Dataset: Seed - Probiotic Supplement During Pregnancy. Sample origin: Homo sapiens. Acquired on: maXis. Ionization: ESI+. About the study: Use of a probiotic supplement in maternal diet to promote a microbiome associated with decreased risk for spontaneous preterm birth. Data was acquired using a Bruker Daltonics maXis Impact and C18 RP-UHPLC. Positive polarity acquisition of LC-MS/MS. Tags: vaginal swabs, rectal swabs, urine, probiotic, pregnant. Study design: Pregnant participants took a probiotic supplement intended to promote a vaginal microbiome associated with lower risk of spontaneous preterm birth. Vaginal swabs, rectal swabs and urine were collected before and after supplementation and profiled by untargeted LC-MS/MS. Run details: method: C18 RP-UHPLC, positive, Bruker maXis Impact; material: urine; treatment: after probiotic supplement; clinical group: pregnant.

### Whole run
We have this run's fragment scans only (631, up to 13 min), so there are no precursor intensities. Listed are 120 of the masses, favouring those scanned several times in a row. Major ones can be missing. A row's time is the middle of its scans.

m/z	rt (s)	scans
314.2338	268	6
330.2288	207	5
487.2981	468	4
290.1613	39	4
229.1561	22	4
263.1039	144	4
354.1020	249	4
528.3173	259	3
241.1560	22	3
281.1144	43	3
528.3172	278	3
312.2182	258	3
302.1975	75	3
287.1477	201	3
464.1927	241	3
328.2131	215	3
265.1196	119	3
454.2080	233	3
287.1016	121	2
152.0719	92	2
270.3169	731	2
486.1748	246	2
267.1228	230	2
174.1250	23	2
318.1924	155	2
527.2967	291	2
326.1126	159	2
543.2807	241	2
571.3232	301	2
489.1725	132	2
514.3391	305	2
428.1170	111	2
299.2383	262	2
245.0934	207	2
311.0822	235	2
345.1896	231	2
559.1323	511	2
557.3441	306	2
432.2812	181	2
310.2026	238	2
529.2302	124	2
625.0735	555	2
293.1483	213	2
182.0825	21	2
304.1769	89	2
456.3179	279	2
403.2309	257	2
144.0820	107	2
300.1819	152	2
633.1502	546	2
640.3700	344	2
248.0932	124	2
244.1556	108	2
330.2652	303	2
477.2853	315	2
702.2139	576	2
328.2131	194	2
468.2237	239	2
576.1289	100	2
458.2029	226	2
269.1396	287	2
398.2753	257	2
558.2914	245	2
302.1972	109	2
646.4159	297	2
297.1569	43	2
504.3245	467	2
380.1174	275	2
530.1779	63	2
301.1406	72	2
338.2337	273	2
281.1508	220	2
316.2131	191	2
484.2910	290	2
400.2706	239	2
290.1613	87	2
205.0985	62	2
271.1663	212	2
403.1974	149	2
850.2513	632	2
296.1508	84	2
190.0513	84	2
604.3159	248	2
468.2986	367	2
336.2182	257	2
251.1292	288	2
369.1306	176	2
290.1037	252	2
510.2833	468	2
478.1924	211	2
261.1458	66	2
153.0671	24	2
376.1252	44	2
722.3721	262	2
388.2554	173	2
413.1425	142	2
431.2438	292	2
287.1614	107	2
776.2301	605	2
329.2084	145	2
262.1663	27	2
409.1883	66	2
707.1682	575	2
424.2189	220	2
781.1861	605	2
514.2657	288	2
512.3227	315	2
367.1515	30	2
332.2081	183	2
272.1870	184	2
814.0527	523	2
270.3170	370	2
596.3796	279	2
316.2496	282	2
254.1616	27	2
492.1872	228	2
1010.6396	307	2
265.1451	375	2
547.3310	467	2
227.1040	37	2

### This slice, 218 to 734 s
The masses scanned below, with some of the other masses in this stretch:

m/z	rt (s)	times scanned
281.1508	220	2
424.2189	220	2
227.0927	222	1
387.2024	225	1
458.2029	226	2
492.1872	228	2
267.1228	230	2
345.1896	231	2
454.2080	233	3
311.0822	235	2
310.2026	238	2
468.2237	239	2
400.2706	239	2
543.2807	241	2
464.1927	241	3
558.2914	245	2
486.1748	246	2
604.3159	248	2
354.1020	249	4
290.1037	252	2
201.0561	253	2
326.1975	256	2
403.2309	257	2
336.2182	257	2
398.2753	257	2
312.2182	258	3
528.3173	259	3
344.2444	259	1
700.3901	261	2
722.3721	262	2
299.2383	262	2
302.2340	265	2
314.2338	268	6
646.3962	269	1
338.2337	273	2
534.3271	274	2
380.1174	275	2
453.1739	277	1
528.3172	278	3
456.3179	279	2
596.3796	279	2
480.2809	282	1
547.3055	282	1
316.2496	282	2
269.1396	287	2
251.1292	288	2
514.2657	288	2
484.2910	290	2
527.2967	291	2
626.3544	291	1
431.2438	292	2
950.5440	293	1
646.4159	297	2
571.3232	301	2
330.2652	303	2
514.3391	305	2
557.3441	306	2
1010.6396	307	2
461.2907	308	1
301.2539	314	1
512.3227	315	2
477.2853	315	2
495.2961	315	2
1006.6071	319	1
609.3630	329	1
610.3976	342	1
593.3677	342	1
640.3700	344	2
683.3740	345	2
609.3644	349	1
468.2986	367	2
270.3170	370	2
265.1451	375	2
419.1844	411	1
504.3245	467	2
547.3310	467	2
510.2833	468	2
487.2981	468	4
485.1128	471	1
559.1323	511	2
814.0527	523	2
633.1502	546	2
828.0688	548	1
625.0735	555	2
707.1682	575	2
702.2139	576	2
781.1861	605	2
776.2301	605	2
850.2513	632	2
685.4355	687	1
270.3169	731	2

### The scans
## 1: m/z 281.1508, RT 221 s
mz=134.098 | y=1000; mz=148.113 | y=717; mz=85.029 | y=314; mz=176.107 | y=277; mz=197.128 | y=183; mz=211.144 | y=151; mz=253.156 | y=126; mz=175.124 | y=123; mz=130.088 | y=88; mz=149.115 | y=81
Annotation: Ion C14H21N2O4+, likely [M+H]+ of C14H20N2O4; structure open.
Possible structures for C14H20N2O4 [M+H]+ (probability):
CC(=O)NC(CCCCn1c(C)ccc1C=O)C(=O)O (in silico) (17%)
none of these (83%)
Fragment ions:
85.029: C4H5O2+
130.088: C6H12NO2+
134.098: C9H12N+
148.113: C10H14N+
175.124: C11H15N2+
176.107: C11H14NO+
197.128: C10H17N2O2+
211.144: C11H19N2O2+
253.156: C13H21N2O3+

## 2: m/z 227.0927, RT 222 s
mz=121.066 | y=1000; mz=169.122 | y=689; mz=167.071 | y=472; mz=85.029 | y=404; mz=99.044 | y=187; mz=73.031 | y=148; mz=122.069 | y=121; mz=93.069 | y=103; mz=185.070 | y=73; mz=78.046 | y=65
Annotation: Best ion formula, uncertain: C11H15O5+.
Fragment ions:
85.029: C4H5O2+
99.044: C5H7O2+
121.066: C8H9O+
167.071: C9H11O3+

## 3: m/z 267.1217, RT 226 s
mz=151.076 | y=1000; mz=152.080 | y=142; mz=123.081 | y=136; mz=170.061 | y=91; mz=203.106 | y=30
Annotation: Best ion formula, uncertain: C14H19O5+. This scan alone may not settle the call.
Fragment ions:
123.081: C8H11O+
151.076: C9H11O2+

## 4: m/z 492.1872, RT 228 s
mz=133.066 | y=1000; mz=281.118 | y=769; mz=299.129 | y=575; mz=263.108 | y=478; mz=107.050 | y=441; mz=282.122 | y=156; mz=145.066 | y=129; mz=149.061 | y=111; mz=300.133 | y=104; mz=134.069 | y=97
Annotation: Tentatively Enterolactone 3''-glucuronide, O=C1OCC(Cc2cccc(OC3OC(C(=O)O)C(O)C(O)C3O)c2)C1Cc1cccc(O)c1 or a related isomer (C24H26O10, [M+NH4]+). Likely class: Lignan glycosides.
Possible structures for C24H26O10 [M+NH4]+ (probability):
Enterolactone 3''-glucuronide, O=C1OCC(Cc2cccc(OC3OC(C(=O)O)C(O)C(O)C3O)c2)C1Cc1cccc(O)c1 (26%)
Enterolactone 3'-glucuronide, O=C1OCC(Cc2cccc(O)c2)C1Cc1cccc(OC2OC(C(=O)O)C(O)C(O)C2O)c1 (24%)
none of these (50%)
Fragment ions:
107.050: C7H7O+
133.066: C9H9O+
145.066: C10H9O+
149.061: C9H9O2+
263.108: C18H15O2+
281.118: C18H17O3+
299.129: C18H19O4+

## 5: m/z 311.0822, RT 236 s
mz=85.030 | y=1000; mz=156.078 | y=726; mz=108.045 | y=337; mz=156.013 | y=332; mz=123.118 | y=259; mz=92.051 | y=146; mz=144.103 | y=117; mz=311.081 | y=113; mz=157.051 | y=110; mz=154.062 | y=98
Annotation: [M+H]+ of C12H14N4O4S; best candidate, uncertain: Sulfadimethoxine, COc1cc(NS(=O)(=O)c2ccc(N)cc2)nc(OC)n1. Likely class: Benzene and substituted derivatives.
Possible structures for C12H14N4O4S [M+H]+ (probability):
Sulfadimethoxine, COc1cc(NS(=O)(=O)c2ccc(N)cc2)nc(OC)n1 (58%)
sulphamoprine, COc1cc(OC)nc(NS(=O)(=O)c2ccc(N)cc2)n1 (15%)
Sulfadoxine, COc1ncnc(NS(=O)(=O)c2ccc(N)cc2)c1OC (10%)
none of these (17%)
Fragment ions:
85.030: C4H5O2+
92.051: C6H6N+
108.045: C6H6NO+
123.118: C9H15+
154.062: C6H8N3O2+
156.013: C6H6NO2S+
156.078: C6H10N3O2+
311.081: C12H15N4O4S+ precursor

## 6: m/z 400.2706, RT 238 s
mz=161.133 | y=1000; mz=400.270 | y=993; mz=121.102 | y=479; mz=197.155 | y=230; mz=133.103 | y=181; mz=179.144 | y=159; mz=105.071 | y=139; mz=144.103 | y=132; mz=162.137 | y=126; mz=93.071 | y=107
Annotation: Tentatively the lipid CAR 14:2;O2 (C21H37NO6, [M+H]+).
Fragment ions:
93.071: C7H9+
105.071: C8H9+
121.102: C9H13+
133.103: C10H13+
144.103: C7H14NO2+
161.133: C12H17+
179.144: C12H19O+
197.155: C12H21O2+
400.270: C21H38NO6+ precursor

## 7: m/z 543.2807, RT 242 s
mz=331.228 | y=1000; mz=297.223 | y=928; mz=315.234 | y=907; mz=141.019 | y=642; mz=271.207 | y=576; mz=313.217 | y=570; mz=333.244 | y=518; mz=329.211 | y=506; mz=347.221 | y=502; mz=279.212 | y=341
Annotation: Best ion formula, uncertain: C27H43O11+. This scan alone may not settle the call.
Possible structures for C27H42O11 [M+H]+ (probability):
Cortolone-3-glucuronide, CC12CC(OC3OC(C(=O)O)C(O)C(O)C3O)CCC1CCC1C2C(=O)CC2(C)C1CCC2(O)C(O)CO (17%)
CC12CCC(O)CC1CCC1C2C(O)CC2(C)C1CCC2(O)C(=O)COC1OC(C(=O)O)C(O)C(O)C1O (7%)
CC12CCC(OC3OC(C(=O)O)C(O)C(O)C3O)CC1CCC1C2C(=O)CC2(C)C1CCC2(O)C(O)CO (6%)
CC12CCC(O)CC1CCC1C2C(=O)CC2(C)C1CCC2(OC(=O)C(O)C(O)C(O)C(O)CO)C(=O)CO (3%)
none of these (67%)
Fragment ions:
141.019: C6H5O4+
271.207: C19H27O+
279.212: C21H27+
297.223: C21H29O+
313.217: C21H29O2+
315.234: C21H31O2+
329.211: C21H29O3+
331.228: C21H31O3+
333.244: C21H33O3+

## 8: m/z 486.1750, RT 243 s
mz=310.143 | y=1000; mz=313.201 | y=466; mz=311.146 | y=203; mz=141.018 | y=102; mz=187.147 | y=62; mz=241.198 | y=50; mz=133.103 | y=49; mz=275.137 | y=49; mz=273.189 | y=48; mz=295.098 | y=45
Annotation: Best ion formula, uncertain: C23H29NNaO9+. Another ion of the same compound would help confirm this.
Fragment ions:
133.103: C10H13+
241.198: C18H25+
273.189: C18H25O2+
310.143: C17H21NNaO3+

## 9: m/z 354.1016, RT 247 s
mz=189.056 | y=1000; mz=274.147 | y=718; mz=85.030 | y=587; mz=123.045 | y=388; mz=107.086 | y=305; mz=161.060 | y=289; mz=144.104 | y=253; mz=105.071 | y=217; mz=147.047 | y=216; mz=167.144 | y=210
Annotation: Ion C16H20NO6S+, likely [M+H]+ of C16H19NO6S; structure open. This scan alone may not settle the call.
Possible structures for C16H19NO6S [M+H]+ (probability):
O=C(C=CC=Cc1ccc(O)c(OS(=O)(=O)O)c1)N1CCCCC1 (in silico) (8%)
O=C(C=CC=Cc1ccc(OS(=O)(=O)O)c(O)c1)N1CCCCC1 (in silico) (6%)
none of these (86%)
Fragment ions:
85.030: C4H5O2+
105.071: C8H9+
107.086: C8H11+
123.045: C7H7O2+
144.104: C7H14NO2+
161.060: C10H9O2+
189.056: C11H9O3+
274.147: C16H20NO3+

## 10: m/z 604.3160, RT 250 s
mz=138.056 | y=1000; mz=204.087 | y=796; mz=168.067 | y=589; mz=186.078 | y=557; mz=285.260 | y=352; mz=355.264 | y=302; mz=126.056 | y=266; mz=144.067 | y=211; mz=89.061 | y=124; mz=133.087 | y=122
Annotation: Small ions: 89.061 C4H9O2+.

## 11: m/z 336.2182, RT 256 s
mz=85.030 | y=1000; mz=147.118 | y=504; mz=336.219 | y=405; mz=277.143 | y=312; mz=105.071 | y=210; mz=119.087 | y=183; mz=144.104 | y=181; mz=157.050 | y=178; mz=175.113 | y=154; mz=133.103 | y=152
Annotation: Tentatively the lipid CAR 12:4 (C19H29NO4, [M+H]+).
Fragment ions:
85.030: C4H5O2+
105.071: C8H9+
119.087: C9H11+
133.103: C10H13+
144.104: C7H14NO2+
147.118: C11H15+
157.050: C7H9O4+
175.113: C12H15O+
277.143: C16H21O4+
336.219: C19H30NO4+ precursor

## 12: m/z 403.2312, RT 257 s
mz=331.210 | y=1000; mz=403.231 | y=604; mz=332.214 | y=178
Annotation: Ion C18H36NaO8+, likely [M+Na]+ of C18H36O8; structure open.
Fragment ions:
331.210: C15H32NaO6+
403.231: C18H36NaO8+ precursor

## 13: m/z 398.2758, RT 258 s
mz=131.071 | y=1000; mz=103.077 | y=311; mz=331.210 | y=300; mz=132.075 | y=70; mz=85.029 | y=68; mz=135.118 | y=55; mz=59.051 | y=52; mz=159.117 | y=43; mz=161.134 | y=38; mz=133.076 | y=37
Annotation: Appears at about the same time as scan 12, and together they fit one molecule, C18H36O8, as [M+Na]+ there and [M+NH4]+ here. That would make the ion C18H40NO8+.
Fragment ions:
59.051: C3H7O+
85.029: C4H5O2+
103.077: C5H11O2+
131.071: C6H11O3+
135.118: C10H15+
159.117: C12H15+

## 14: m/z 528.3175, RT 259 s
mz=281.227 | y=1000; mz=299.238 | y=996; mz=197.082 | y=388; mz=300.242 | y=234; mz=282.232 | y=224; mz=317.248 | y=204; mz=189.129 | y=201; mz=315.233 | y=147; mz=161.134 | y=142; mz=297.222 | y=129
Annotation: Ion C27H46NO9+, likely [M+NH4]+ of C27H42O9; structure open. This scan alone may not settle the call.
Fragment ions:
161.134: C12H17+
189.129: C13H17O+
197.082: C10H13O4+
281.227: C21H29+
299.238: C21H31O+
315.233: C21H31O2+
317.248: C21H33O2+

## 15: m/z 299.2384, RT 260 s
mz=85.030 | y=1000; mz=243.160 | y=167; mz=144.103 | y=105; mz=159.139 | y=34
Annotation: Ion formula C21H31O+; adduct and structure open. This scan alone may not settle the call. Much of the strong signal is not assigned to this ion.

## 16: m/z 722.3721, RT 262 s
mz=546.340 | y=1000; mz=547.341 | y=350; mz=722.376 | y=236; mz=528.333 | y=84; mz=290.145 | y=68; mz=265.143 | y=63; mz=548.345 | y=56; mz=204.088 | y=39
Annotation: Ion C35H57NNaO13+, likely [M+Na]+ of C35H57NO13; structure open. Another ion of the same compound would help confirm this.

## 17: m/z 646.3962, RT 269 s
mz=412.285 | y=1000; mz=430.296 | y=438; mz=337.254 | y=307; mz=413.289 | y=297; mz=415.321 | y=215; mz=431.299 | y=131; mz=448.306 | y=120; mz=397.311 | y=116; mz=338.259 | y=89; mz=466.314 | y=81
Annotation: Formula candidates: C34H57NNaO9+ 0.11.

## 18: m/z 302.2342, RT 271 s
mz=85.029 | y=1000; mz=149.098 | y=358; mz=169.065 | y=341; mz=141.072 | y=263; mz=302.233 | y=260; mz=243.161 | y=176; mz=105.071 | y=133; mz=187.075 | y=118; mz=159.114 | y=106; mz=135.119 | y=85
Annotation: Best ion formula, uncertain: C16H32NO4+. Likely class: Fatty Acyls.
Fragment ions:
85.029: C4H5O2+
105.071: C8H9+
135.119: C10H15+
141.072: C11H9+
149.098: C10H13O+
243.161: C13H23O4+
302.233: C16H32NO4+ precursor

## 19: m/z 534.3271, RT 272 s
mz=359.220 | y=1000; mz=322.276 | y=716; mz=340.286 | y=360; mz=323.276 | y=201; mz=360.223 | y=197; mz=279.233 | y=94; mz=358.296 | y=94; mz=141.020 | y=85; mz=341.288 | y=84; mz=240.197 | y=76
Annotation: Best ion formula, uncertain: C26H48NO10+. This scan alone may not settle the call.

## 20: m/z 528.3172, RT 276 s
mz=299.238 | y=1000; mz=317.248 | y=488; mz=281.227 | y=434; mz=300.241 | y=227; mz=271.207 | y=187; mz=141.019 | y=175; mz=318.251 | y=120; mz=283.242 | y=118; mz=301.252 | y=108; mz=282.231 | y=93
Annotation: Ion C27H46NO9+, likely [M+NH4]+ of C27H42O9; structure open. Likely class: Steroids and steroid derivatives. This scan alone may not settle the call.
Possible structures for C27H42O9 [M+NH4]+ (probability):
17alpha-hydroxypregnanolone glucuronide, CC(=O)C1(O)CCC2C3CCC4CC(OC5OC(C(=O)O)C(O)C(O)C5O)CCC4(C)C3CCC21C (18%)
none of these (82%)
Fragment ions:
141.019: C6H5O4+
271.207: C19H27O+
281.227: C21H29+
283.242: C21H31+
299.238: C21H31O+
317.248: C21H33O2+

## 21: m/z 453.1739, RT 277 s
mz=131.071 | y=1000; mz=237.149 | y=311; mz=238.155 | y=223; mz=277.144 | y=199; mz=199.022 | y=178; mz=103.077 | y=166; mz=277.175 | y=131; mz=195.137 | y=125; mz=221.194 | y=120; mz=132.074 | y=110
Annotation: Mass differences fit C6H8O6 to 277.144.

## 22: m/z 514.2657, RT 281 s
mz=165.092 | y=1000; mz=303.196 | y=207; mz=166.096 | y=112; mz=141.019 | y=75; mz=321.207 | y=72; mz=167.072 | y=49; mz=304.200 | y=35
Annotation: Ion C25H40NO10+, likely [M+NH4]+ of C25H36O10; structure open. Likely class: Organooxygen compounds.
Possible structures for C25H36O10 [M+NH4]+ (probability):
alpha-CMBHC glucuronide, Cc1c(C)c2c(c(C)c1OC1OC(C(=O)O)C(O)C(O)C1O)CCC(C)(CCCC(C)C(=O)O)O2 (16%)
none of these (84%)
Fragment ions:
141.019: C6H5O4+
165.092: C10H13O2+
167.072: C9H11O3+
303.196: C19H27O3+
321.207: C19H29O4+

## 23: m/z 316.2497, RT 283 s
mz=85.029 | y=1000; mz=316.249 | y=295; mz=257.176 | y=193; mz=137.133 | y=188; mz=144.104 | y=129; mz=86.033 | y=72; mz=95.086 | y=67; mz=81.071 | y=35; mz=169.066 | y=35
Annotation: Lipid: CAR 10:0 (C17H33NO4, [M+H]+).
Fragment ions:
85.029: C4H5O2+
95.086: C7H11+
137.133: C10H17+
144.104: C7H14NO2+
257.176: C14H25O4+
316.249: C17H34NO4+ precursor

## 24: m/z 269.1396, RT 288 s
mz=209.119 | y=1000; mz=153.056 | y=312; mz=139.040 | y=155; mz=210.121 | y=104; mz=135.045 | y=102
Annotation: Ion C14H21O5+, likely [M+H]+ of C14H20O5; structure open.
Possible structures for C14H20O5 [M+H]+ (probability):
CCCCCc1oc(CCC(=O)O)c(C(=O)O)c1C (58%)
none of these (42%)
Fragment ions:
135.045: C8H7O2+
139.040: C7H7O3+
153.056: C8H9O3+
209.119: C12H17O3+

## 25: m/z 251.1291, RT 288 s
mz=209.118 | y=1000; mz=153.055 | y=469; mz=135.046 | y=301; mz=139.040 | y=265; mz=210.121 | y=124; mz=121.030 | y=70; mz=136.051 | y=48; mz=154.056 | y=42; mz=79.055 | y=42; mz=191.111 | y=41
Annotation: Comes out with scan 24, and the two masses fit one molecule, C14H20O5, as [M+H]+ there and [M+H-H2O]+ here. The ion is then C14H19O4+.
Fragment ions:
79.055: C6H7+
121.030: C7H5O2+
135.046: C8H7O2+
139.040: C7H7O3+
153.055: C8H9O3+
209.118: C12H17O3+

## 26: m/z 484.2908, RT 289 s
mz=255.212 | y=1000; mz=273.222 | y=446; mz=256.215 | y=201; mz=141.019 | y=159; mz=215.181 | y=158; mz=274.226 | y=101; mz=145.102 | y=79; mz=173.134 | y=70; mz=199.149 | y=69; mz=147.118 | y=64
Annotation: [M+NH4]+ of C25H38O8; probably Androsterone glucuronide, CC12CCC3C(CCC4CC(OC5OC(C(=O)O)C(O)C(O)C5O)CCC43C)C1CCC2=O or a near isomer. Likely class: Steroids and steroid derivatives.
Fragment ions:
141.019: C6H5O4+
145.102: C11H13+
147.118: C11H15+
173.134: C13H17+
199.149: C15H19+
215.181: C16H23+
255.212: C19H27+
273.222: C19H29O+

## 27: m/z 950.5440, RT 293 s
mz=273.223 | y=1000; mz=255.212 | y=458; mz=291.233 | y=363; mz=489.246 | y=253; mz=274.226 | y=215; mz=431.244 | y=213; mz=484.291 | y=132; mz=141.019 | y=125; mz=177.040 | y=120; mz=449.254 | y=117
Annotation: Appears at about the same time as scan 26, and the two masses fit one molecule, C25H38O8, as [M+NH4]+ there and [2M+NH4]+ here. [2M+NH4]+ of C25H38O8; probably Androsterone glucuronide, CC12CCC3C(CCC4CC(OC5OC(C(=O)O)C(O)C(O)C5O)CCC43C)C1CCC2=O or a near isomer. Another ion of the same compound would help confirm this.
Fragment ions:
141.019: C6H5O4+
177.040: C6H9O6+
255.212: C19H27+
273.223: C19H29O+
291.233: C19H31O2+
489.246: C34H33O3+

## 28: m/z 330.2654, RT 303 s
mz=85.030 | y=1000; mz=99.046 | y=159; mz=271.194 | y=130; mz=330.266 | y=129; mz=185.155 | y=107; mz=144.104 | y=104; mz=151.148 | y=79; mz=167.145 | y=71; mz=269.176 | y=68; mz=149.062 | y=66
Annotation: Fragments are those of a acylcarnitine. Mass fits CAR 11:0, C18H35NO4, as [M+H]+.
Fragment ions:
85.030: C4H5O2+
99.046: C5H7O2+
144.104: C7H14NO2+
149.062: C9H9O2+
151.148: C11H19+
167.145: C11H19O+
185.155: C11H21O2+
271.194: C15H27O4+
330.266: C18H36NO4+ precursor

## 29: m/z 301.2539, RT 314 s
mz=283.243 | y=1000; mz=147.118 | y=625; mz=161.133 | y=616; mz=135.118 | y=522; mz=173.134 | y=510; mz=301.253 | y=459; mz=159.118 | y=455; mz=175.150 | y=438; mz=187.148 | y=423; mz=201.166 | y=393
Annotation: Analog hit: pregnenolone | CC(=O)C1CCC2C3CC=C4CC(O)CCC4(C)C3CCC12C | [M+H-H2O]+ | delta +2.0157 | +H2. 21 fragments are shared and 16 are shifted. That gives C21H33O+. Reads as two more hydrogens (a reduced form). The scaffold is a hypothesis.
Fragment ions:
135.118: C10H15+
147.118: C11H15+
159.118: C12H15+
161.133: C12H17+
173.134: C13H17+
175.150: C13H19+
187.148: C14H19+
201.166: C15H21+
283.243: C21H31+
301.253: C21H33O+ precursor

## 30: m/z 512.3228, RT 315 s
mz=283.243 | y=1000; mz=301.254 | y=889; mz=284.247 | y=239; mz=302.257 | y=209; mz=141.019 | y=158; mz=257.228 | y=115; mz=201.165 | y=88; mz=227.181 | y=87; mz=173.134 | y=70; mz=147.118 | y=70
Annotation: Ion C27H46NO8+, likely [M+NH4]+ of C27H42O8; structure open. Likely class: Steroids and steroid derivatives.
Possible structures for C27H42O8 [M+NH4]+ (probability):
CC(=O)C1CCC2C3CCC4CC(OC5OC(C(=O)O)C(O)C(O)C5O)CCC4(C)C3CCC12C (in silico) (19%)
none of these (81%)
Fragment ions:
141.019: C6H5O4+
147.118: C11H15+
173.134: C13H17+
201.165: C15H21+
227.181: C17H23+
257.228: C19H29+
283.243: C21H31+
301.254: C21H33O+

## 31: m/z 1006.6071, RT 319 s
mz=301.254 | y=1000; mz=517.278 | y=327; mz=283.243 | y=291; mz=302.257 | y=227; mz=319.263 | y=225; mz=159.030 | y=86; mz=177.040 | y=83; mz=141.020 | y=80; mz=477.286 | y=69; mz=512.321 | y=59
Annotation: Comes out with scan 30, and together they fit one molecule, C27H42O8, as [M+NH4]+ there and [2M+NH4]+ here. So this ion is probably C54H88NO16+.
Fragment ions:
141.020: C6H5O4+
159.030: C6H7O5+
177.040: C6H9O6+
283.243: C21H31+
301.254: C21H33O+
319.263: C21H35O2+
517.278: C36H37O3+

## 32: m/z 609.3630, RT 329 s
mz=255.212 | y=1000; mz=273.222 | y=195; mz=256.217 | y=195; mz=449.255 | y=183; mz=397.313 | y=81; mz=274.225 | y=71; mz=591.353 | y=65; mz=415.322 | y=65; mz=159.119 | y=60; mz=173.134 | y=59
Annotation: Ion C33H53O10+, likely [M+H]+ of C33H52O10; structure open. Likely class: Steroids and steroid derivatives.
Fragment ions:
159.119: C12H15+
173.134: C13H17+
255.212: C19H27+
273.222: C19H29O+
397.313: C27H41O2+
415.322: C27H43O3+
449.255: C25H37O7+
591.353: C33H51O9+

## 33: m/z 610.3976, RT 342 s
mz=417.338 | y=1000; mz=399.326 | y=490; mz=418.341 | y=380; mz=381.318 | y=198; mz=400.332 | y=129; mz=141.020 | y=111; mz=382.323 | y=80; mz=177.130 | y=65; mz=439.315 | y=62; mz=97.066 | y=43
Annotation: Ion C33H56NO9+, likely [M+NH4]+ of C33H52O9; structure open. Likely class: Steroids and steroid derivatives.
Fragment ions:
97.066: C6H9O+
141.020: C6H5O4+
177.130: C12H17O+
381.318: C27H41O+
399.326: C27H43O2+
417.338: C27H45O3+

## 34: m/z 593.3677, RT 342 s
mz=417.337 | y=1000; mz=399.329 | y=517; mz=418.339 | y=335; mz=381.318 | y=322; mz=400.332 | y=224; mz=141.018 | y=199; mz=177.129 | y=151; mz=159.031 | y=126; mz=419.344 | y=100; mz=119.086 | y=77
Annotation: Appears at about the same time as scan 33, and together they fit one molecule, C33H52O9, as [M+NH4]+ there and [M+H]+ here. The ion is then C33H53O9+.
Fragment ions:
119.086: C9H11+
141.018: C6H5O4+
159.031: C6H7O5+
177.129: C12H17O+
381.318: C27H41O+
399.329: C27H43O2+
417.337: C27H45O3+

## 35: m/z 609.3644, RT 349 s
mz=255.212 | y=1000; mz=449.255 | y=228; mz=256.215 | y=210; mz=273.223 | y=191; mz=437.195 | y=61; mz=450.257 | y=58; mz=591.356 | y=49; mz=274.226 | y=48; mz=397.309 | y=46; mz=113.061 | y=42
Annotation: Ion C33H53O10+, likely [M+H]+ of C33H52O10; structure open. Likely class: Steroids and steroid derivatives.
Fragment ions:
113.061: C6H9O2+
255.212: C19H27+
273.223: C19H29O+
449.255: C25H37O7+
591.356: C33H51O9+

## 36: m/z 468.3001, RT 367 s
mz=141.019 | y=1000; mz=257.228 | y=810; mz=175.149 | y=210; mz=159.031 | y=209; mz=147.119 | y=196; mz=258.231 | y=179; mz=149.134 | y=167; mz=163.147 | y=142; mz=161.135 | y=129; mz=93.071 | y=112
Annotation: Ion C25H42NO7+, likely [M+NH4]+ of C25H38O7; structure open.
Possible structures for C25H38O7 [M+NH4]+ (probability):
CC12C=CCC1C1CCC3CC(OC4OC(C(=O)O)C(O)C(O)C4O)CCC3(C)C1CC2 (25%)
none of these (75%)
Fragment ions:
93.071: C7H9+
141.019: C6H5O4+
147.119: C11H15+
149.134: C11H17+
159.031: C6H7O5+
161.135: C12H17+
175.149: C13H19+
257.228: C19H29+

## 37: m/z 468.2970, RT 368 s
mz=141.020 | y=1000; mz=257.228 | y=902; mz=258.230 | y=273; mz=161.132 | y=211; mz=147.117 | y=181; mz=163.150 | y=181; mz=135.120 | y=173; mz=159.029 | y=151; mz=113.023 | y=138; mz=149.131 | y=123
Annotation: Ion C25H42NO7+, likely [M+NH4]+ of C25H38O7; structure open.
Possible structures for C25H38O7 [M+NH4]+ (probability):
CC12C=CCC1C1CCC3CC(OC4OC(C(=O)O)C(O)C(O)C4O)CCC3(C)C1CC2 (25%)
none of these (75%)
Fragment ions:
113.023: C5H5O3+
141.020: C6H5O4+
147.117: C11H15+
159.029: C6H7O5+
161.132: C12H17+
163.150: C12H19+
257.228: C19H29+

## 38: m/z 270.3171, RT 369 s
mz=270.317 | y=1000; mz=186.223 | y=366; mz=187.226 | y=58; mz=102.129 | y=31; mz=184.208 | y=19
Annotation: Ion formula C18H40N+; adduct and structure open. Likely class: Organonitrogen compounds.
Fragment ions:
102.129: C6H16N+
184.208: C12H26N+
186.223: C12H28N+
270.317: C18H40N+ precursor

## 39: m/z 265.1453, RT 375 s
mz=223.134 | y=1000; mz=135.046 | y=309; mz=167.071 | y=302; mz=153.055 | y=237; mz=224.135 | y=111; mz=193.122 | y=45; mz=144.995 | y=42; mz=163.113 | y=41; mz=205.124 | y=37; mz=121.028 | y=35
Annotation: Ion formula C15H21O4+; adduct and structure open.
Fragment ions:
135.046: C8H7O2+
153.055: C8H9O3+
163.113: C11H15O+
167.071: C9H11O3+
223.134: C13H19O3+

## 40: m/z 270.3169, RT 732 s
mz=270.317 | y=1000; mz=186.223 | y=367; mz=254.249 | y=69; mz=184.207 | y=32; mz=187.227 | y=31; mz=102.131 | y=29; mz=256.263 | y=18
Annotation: Ion formula C18H40N+; adduct and structure open. Likely class: Organonitrogen compounds.
Fragment ions:
184.207: C12H26N+
186.223: C12H28N+
270.317: C18H40N+ precursor

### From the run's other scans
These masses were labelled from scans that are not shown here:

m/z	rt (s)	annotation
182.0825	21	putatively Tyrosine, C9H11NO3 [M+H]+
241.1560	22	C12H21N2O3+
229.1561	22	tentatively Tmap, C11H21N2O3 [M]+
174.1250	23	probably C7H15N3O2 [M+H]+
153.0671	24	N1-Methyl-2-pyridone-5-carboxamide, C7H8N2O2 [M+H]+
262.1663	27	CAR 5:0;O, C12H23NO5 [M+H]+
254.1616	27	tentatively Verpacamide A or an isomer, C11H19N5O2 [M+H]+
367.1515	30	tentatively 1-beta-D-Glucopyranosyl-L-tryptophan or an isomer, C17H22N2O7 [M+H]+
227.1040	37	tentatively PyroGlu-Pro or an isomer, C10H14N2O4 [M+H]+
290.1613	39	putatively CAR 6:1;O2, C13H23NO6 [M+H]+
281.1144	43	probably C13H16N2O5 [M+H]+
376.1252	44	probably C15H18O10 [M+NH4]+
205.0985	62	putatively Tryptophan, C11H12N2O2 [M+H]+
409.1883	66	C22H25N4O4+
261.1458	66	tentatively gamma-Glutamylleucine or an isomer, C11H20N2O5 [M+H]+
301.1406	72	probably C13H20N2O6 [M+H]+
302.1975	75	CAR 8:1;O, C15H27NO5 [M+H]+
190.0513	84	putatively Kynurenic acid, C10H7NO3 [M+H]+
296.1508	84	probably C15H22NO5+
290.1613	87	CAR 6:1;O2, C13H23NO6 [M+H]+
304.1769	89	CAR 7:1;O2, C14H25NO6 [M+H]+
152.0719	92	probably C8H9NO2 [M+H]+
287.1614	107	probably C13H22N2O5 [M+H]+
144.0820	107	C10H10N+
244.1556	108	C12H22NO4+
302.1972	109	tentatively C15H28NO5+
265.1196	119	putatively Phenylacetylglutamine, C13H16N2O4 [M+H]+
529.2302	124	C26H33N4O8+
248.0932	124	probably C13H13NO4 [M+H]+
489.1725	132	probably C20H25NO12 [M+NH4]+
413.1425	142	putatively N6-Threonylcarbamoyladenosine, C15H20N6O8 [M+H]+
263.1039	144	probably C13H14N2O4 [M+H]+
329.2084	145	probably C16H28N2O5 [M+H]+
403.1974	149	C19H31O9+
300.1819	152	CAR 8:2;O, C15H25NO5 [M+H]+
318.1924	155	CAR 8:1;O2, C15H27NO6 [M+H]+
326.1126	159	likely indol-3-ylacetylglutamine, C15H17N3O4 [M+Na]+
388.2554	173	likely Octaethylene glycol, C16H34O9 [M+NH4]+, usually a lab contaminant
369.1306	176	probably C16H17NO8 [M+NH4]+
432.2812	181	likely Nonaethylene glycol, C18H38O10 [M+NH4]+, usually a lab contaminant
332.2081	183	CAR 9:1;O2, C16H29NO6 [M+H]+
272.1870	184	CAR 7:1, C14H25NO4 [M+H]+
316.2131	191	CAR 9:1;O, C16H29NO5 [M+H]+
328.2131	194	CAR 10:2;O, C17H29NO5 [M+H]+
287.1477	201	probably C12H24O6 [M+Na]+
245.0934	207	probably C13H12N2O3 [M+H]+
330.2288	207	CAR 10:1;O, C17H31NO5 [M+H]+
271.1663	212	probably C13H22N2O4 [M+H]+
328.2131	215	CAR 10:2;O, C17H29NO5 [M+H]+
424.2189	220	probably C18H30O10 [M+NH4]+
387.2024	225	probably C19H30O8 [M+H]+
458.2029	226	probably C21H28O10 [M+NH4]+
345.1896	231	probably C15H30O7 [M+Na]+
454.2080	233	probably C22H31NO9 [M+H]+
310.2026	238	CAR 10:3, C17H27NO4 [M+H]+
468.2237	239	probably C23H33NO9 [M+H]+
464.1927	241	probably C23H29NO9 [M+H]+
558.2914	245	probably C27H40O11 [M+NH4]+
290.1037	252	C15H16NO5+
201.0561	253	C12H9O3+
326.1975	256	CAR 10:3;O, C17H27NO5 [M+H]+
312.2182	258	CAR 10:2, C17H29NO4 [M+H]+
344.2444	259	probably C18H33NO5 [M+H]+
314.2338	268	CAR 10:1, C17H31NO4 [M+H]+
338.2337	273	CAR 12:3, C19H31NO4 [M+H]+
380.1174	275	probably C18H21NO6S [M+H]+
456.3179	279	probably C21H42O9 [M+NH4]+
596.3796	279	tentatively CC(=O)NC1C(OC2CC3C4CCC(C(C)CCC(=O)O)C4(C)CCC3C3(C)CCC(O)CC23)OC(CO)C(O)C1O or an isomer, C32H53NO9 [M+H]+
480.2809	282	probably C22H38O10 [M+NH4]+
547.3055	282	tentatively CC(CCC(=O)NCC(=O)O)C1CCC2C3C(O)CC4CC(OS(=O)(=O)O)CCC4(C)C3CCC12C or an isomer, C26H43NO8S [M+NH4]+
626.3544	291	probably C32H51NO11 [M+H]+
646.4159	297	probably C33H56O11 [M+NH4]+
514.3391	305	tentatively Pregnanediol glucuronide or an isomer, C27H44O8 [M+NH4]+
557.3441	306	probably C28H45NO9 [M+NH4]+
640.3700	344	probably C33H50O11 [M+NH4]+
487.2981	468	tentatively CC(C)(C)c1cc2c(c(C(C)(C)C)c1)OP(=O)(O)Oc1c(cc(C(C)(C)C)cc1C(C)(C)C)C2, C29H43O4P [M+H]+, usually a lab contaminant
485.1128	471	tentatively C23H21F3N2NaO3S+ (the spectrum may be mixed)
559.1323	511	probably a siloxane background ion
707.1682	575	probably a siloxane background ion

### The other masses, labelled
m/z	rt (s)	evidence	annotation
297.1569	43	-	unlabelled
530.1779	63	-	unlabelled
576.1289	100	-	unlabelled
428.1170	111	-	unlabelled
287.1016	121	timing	probably [M+Na]+ of the molecule that gives 265.1196 (putatively Phenylacetylglutamine)
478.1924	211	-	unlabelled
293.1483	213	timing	probably [M+Na]+ of the molecule that gives 271.1663 (C13H22N2O4)
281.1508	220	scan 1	probably C14H20N2O4 [M+H]+
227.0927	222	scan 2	tentatively C11H15O5+
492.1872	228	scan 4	tentatively Enterolactone 3''-glucuronide or an isomer, C24H26O10 [M+NH4]+
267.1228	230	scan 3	tentatively C14H19O5+
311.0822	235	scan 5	tentatively Sulfadimethoxine, C12H14N4O4S [M+H]+, often an added standard
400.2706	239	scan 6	tentatively CAR 14:2;O2, C21H37NO6 [M+H]+
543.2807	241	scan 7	tentatively C27H43O11+
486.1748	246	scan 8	tentatively C23H29NNaO9+
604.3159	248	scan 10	unlabelled
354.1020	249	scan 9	probably C16H19NO6S [M+H]+
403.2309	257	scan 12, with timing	probably [M+Na]+ of the molecule that gives 398.2753 (C18H36O8)
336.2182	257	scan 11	tentatively CAR 12:4, C19H29NO4 [M+H]+
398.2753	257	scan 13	probably C18H36O8 [M+NH4]+
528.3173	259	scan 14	probably C27H42O9 [M+NH4]+
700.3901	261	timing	probably [M+H]+ of the molecule that gives 722.3721 (C35H57NO13)
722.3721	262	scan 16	probably C35H57NO13 [M+Na]+
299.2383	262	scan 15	probably C21H31O+ (the spectrum may be mixed)
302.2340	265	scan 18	tentatively C16H32NO4+
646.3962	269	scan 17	unlabelled
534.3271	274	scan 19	tentatively C26H48NO10+
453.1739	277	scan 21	unlabelled
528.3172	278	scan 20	probably C27H42O9 [M+NH4]+
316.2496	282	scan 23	CAR 10:0, C17H33NO4 [M+H]+
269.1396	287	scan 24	probably C14H20O5 [M+H]+
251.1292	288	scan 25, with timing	probably [M+H-H2O]+ of the molecule that gives 269.1396 (C14H20O5)
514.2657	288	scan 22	probably C25H36O10 [M+NH4]+
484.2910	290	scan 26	likely Androsterone glucuronide or an isomer, C25H38O8 [M+NH4]+
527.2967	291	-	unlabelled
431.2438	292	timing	probably [M+H-2H2O]+ of the molecule that gives 484.2910 (likely Androsterone glucuronide or an isomer)
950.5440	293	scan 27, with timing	probably [2M+NH4]+ of the molecule that gives 484.2910 (likely Androsterone glucuronide or an isomer)
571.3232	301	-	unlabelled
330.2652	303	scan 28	CAR 11:0, C18H35NO4 [M+H]+
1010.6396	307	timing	probably [2M+NH4]+ of the molecule that gives 514.3391 (tentatively Pregnanediol glucuronide or an isomer)
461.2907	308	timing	probably [M+H-2H2O]+ of the molecule that gives 514.3391 (tentatively Pregnanediol glucuronide or an isomer)
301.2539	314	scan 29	C21H33O+
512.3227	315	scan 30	probably C27H42O8 [M+NH4]+
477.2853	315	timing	probably [M+H-H2O]+ of the molecule that gives 512.3227 (C27H42O8)
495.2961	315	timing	probably [M+H]+ of the molecule that gives 512.3227 (C27H42O8)
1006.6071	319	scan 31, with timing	probably [2M+NH4]+ of the molecule that gives 512.3227 (C27H42O8)
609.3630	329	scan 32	probably C33H52O10 [M+H]+
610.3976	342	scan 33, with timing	probably [M+NH4]+ of the molecule that gives 593.3677 (C33H52O9)
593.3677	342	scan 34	probably C33H52O9 [M+H]+
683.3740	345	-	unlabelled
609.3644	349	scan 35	probably C33H52O10 [M+H]+
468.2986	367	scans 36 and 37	probably C25H38O7 [M+NH4]+
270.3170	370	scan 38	C18H40N+
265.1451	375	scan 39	C15H21O4+
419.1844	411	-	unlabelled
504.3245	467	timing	probably [M+NH4]+ of the molecule that gives 487.2981 (C29H43O4P), usually a lab contaminant
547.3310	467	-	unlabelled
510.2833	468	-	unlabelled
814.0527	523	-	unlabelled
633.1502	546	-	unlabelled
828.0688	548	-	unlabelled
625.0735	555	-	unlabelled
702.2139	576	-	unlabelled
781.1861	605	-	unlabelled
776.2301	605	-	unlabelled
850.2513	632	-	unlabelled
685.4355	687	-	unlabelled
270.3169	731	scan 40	C18H40N+

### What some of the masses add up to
- At 119 s, 2 masses probably come from one molecule, putatively Phenylacetylglutamine (C13H16N2O4): 265.1196 [M+H]+ and 287.1016 [M+Na]+.
- At 212 s, 2 masses probably come from one molecule, C13H22N2O4: 271.1663 [M+H]+ and 293.1483 [M+Na]+.
- At 257 s, 2 masses probably come from one molecule, C18H36O8: 398.2753 [M+NH4]+ and 403.2309 [M+Na]+.
- At 262 s, 2 masses probably come from one molecule, C35H57NO13: 722.3721 [M+Na]+ and 700.3901 [M+H]+.
- At 287 s, 2 masses probably come from one molecule, C14H20O5: 269.1396 [M+H]+ and 251.1292 [M+H-H2O]+.
- At 290 s, 3 masses probably come from one molecule, likely Androsterone glucuronide or an isomer (C25H38O8): 484.2910 [M+NH4]+, 431.2438 [M+H-2H2O]+ and 950.5440 [2M+NH4]+.
- At 305 s, 3 masses probably come from one molecule, tentatively Pregnanediol glucuronide or an isomer (C27H44O8): 514.3391 [M+NH4]+, 461.2907 [M+H-2H2O]+ and 1010.6396 [2M+NH4]+.
- At 315 s, 4 masses probably come from one molecule, C27H42O8: 512.3227 [M+NH4]+, 495.2961 [M+H]+, 477.2853 [M+H-H2O]+ and 1006.6071 [2M+NH4]+.
- At 342 s, 2 masses probably come from one molecule, C33H52O9: 593.3677 [M+H]+ and 610.3976 [M+NH4]+.
- At 468 s, 2 masses probably come from one molecule, tentatively CC(C)(C)c1cc2c(c(C(C)(C)C)c1)OP(=O)(O)Oc1c(cc(C(C)(C)C)cc1C(C)(C)C)C2 (C29H43O4P), usually a lab contaminant: 487.2981 [M+H]+ and 504.3245 [M+NH4]+.